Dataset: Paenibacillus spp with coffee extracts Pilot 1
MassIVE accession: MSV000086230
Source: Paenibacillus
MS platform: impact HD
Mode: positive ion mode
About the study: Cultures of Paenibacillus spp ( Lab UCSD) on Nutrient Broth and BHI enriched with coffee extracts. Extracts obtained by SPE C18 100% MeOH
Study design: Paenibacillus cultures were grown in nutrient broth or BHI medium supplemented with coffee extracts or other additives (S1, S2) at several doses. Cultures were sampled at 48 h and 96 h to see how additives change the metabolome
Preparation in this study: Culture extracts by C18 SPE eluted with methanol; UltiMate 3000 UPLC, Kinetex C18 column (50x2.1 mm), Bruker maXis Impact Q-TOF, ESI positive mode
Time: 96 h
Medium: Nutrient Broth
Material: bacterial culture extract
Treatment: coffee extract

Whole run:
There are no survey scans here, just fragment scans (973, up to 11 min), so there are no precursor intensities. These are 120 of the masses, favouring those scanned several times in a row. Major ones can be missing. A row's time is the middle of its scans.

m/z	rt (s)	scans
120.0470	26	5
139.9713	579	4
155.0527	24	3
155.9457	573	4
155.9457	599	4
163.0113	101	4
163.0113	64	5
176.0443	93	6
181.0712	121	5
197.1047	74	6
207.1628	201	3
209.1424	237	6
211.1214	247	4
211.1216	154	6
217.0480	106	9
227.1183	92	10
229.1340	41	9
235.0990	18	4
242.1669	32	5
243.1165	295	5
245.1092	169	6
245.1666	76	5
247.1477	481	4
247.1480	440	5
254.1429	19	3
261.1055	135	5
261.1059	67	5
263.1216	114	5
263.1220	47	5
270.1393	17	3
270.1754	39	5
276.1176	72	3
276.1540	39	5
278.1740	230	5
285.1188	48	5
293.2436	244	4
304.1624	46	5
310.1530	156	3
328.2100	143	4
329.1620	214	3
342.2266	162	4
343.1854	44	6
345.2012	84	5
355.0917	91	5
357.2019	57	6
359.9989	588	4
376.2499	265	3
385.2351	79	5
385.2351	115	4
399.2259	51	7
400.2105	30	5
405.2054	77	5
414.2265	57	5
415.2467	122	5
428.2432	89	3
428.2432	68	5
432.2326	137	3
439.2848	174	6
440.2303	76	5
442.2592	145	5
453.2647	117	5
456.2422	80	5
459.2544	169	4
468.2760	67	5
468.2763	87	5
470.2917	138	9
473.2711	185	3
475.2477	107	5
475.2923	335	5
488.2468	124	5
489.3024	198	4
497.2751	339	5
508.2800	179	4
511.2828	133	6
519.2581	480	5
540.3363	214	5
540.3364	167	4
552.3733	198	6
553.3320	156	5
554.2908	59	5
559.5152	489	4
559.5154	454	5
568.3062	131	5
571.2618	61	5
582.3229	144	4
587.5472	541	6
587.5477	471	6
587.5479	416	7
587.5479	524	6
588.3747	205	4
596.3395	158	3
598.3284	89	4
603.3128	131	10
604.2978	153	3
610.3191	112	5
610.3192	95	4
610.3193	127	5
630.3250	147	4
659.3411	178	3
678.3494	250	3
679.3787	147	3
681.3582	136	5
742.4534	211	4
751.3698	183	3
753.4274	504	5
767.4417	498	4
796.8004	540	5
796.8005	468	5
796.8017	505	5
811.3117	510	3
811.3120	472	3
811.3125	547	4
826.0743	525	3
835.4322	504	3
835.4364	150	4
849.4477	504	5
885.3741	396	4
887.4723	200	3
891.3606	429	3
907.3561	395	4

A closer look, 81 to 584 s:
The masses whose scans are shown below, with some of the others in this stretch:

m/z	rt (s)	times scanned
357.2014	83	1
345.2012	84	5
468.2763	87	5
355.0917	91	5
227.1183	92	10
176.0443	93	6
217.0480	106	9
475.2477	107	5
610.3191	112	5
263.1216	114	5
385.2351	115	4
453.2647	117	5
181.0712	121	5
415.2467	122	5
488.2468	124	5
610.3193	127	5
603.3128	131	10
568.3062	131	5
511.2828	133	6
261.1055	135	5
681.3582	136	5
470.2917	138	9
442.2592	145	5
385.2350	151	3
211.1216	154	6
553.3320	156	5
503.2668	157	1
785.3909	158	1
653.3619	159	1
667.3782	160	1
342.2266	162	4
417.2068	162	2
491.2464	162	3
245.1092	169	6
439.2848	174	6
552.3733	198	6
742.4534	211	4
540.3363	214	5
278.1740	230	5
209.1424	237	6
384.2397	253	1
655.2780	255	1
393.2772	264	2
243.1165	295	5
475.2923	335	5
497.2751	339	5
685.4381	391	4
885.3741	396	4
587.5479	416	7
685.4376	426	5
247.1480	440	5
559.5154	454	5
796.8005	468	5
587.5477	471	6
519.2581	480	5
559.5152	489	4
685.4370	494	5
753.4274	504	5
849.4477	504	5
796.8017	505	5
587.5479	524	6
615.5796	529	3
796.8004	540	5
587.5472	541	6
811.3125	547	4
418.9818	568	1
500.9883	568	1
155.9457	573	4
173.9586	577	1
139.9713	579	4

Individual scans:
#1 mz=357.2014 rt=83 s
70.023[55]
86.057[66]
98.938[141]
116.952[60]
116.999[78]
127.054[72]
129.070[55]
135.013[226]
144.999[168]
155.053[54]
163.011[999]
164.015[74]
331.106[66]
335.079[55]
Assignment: Fragments with one fitting formula: 127.054 C10H7+. No formula scored well. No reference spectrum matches.

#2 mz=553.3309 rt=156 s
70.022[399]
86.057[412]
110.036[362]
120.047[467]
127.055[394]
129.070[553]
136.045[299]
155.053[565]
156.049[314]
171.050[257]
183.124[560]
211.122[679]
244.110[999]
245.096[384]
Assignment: Fragments with one fitting formula: 127.055 C10H7+. No formula scored well. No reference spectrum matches.

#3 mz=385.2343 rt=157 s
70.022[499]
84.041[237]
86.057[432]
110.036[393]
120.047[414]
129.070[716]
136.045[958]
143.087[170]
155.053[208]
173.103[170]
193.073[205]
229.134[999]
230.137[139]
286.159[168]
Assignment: Fragments with one fitting formula: 173.103 C6H13N4O2+. No formula scored well. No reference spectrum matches.

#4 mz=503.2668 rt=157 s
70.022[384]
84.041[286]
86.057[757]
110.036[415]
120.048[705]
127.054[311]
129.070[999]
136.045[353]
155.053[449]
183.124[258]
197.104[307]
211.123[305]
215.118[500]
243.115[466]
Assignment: Fragments with one fitting formula: 127.054 C10H7+. No formula scored well. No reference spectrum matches.

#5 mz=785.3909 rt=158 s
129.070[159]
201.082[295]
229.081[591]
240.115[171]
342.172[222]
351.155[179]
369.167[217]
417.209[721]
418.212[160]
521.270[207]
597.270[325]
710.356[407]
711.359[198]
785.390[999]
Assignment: Mass differences fit C2H5NO2 to 710.356. No formula scored well. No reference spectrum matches.

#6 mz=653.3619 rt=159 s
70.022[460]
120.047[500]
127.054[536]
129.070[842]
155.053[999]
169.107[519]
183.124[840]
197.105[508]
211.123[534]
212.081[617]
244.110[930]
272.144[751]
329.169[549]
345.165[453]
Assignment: Fragments with one fitting formula: 127.054 C10H7+. No formula scored well. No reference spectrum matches.

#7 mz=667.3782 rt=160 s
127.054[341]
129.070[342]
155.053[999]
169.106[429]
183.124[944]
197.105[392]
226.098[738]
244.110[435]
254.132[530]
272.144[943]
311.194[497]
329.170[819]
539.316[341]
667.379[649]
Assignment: Fragments with one fitting formula: 127.054 C10H7+. No formula scored well. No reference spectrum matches.

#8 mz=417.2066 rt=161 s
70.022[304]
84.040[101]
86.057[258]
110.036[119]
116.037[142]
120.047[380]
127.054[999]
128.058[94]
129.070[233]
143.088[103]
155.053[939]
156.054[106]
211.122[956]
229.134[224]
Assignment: Fragments with one fitting formula: 127.054 C10H7+. No formula scored well. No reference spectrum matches.

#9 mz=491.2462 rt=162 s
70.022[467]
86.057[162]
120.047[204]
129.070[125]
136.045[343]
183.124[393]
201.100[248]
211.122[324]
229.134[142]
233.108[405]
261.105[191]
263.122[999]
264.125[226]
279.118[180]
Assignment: No formula scored well. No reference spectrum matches.

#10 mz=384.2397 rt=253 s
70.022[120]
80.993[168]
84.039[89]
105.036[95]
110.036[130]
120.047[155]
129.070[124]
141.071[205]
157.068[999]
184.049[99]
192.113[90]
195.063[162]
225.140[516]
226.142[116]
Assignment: No formula scored well. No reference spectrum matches.

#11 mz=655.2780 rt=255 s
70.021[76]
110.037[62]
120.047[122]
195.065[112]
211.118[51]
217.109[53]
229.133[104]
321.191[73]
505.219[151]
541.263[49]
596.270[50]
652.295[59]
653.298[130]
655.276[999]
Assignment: Best ion formula, uncertain: C36H39N4O8+. (p = 0.55).
Peaks:
- 655.276 precursor
- 505.219 C28H31N3O6+•
- 229.133 C14H17N2O+
- 217.109 C11H13N4O+
- 211.118 C8H19O6+
- 195.065 C10H11O4+
- 110.037 C6H6O2+•

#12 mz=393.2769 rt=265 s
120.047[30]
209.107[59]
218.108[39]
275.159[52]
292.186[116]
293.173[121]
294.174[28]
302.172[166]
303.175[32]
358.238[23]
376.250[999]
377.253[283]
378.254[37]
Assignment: Mass differences fit NH3 to 376.250. Formula candidates: C22H37N2O4+ 0.65. The first would be C22H36N2O4 as [M+H]+. Under C22H37N2O4+: fragment formulas: 376.250 C22H34NO4+, 209.107 C14H13N2+. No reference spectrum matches.

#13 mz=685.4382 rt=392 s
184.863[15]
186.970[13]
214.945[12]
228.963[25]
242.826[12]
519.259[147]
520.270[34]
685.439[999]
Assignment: Best ion formula, uncertain: C42H63NaO4P+. Another ion of the same compound would help confirm this.

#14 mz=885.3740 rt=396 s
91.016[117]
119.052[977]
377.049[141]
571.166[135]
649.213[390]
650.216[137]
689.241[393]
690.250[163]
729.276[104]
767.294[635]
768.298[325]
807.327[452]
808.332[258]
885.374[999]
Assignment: Best ion formula, uncertain: C42H61O20+. Another ion of the same compound would help confirm this. (p = 0.67).
Peaks:
- 885.374 precursor
- 808.332 C36H56O20+•
- 807.327 C36H55O20+
- 768.298 C40H48O15+•
- 690.250 C34H42O15+•
- 649.213 C31H37O15+
- 571.166 C25H31O15+
- 377.049 C17H13O10+

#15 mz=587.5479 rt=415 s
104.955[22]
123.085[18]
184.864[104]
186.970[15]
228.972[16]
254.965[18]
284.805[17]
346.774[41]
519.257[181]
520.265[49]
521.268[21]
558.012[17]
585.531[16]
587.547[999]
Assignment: Reads as inorganic or metal-containing ion. This scan alone may not settle the call. (p = 0.78)

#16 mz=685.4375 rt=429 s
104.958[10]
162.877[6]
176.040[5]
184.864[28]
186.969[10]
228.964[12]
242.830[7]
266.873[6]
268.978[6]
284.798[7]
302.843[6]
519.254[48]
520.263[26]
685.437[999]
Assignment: Best ion formula, uncertain: C42H63NaO4P+. Another ion of the same compound would help confirm this.

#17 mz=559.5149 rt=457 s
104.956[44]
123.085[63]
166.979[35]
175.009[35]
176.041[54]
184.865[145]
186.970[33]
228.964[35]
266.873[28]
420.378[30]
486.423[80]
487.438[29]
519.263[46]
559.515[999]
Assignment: Reads as inorganic or metal-containing ion. This scan alone may not settle the call. (p = 0.78)

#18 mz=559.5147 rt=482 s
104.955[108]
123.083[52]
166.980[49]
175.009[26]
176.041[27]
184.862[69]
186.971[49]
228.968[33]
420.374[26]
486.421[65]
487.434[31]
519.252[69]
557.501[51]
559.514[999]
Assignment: Reads as inorganic or metal-containing ion. This scan alone may not settle the call. (p = 0.74)

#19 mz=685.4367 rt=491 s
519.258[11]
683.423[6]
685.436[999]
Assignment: Composition C42H63NaO4P+; not identified further. Another ion of the same compound would help confirm this.

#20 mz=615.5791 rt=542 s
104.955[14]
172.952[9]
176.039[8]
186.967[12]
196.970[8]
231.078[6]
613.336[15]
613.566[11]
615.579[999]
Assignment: Reads as inorganic or metal-containing ion. (p = 0.80)

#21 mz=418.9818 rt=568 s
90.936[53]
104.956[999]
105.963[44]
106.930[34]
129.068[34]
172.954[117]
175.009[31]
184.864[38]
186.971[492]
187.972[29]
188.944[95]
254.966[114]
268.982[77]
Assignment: Reads as inorganic or metal-containing ion. (p = 0.80)

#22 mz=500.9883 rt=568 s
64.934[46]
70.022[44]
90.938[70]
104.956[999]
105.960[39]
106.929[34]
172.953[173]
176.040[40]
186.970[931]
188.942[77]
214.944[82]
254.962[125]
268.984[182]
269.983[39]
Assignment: Reads as inorganic or metal-containing ion. (p = 0.80)

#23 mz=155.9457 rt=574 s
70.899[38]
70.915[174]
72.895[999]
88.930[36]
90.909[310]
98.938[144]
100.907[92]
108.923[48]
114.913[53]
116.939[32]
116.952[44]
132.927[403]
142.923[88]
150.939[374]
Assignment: Reads as inorganic or metal-containing ion. (p = 0.80)

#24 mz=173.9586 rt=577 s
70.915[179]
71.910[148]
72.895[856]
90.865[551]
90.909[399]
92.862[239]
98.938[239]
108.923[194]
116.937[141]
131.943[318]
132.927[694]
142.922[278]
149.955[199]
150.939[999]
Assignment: Reads as inorganic or metal-containing ion. (p = 0.80)

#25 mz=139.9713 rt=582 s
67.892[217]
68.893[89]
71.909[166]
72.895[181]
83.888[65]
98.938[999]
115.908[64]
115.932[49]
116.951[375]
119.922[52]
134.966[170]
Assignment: Reads as inorganic or metal-containing ion. (p = 0.80)

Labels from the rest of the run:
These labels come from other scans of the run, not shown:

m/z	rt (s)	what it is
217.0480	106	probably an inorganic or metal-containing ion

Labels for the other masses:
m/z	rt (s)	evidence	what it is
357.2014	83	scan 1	no label
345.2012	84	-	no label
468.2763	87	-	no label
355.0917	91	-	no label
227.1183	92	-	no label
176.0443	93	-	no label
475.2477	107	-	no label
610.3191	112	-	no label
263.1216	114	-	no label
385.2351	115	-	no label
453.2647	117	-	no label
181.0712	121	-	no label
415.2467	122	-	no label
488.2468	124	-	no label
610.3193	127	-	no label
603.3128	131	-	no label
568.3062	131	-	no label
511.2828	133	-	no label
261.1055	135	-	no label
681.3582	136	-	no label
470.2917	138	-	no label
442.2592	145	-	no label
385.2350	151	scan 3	no label
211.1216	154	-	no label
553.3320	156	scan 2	no label
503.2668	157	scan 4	no label
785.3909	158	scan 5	no label
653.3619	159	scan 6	no label
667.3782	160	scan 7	no label
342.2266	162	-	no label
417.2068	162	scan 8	no label
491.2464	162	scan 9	no label
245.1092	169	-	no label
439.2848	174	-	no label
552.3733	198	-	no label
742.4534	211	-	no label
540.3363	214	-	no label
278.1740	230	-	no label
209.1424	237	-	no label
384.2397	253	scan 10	no label
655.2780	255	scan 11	tentatively C36H39N4O8+
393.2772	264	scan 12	no label
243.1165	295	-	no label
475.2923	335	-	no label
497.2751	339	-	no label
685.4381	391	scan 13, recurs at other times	tentatively C42H63NaO4P+ (perhaps background, or a peak's tail)
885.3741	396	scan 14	tentatively C42H61O20+
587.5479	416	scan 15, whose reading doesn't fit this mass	no label
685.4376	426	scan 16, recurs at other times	tentatively C42H63NaO4P+ (perhaps background, or a peak's tail)
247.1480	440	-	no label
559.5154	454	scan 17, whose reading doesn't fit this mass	no label
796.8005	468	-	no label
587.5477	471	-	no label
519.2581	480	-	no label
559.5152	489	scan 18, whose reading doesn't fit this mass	no label
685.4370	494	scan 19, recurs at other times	probably C42H63NaO4P+ (perhaps background, or a peak's tail)
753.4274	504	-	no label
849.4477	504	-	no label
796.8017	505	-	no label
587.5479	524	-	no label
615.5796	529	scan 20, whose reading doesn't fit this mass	no label
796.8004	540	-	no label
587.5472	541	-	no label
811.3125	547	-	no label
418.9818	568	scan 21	probably an inorganic or metal-containing ion
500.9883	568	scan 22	probably an inorganic or metal-containing ion
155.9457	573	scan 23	probably an inorganic or metal-containing ion
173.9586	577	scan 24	probably an inorganic or metal-containing ion
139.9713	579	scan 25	probably an inorganic or metal-containing ion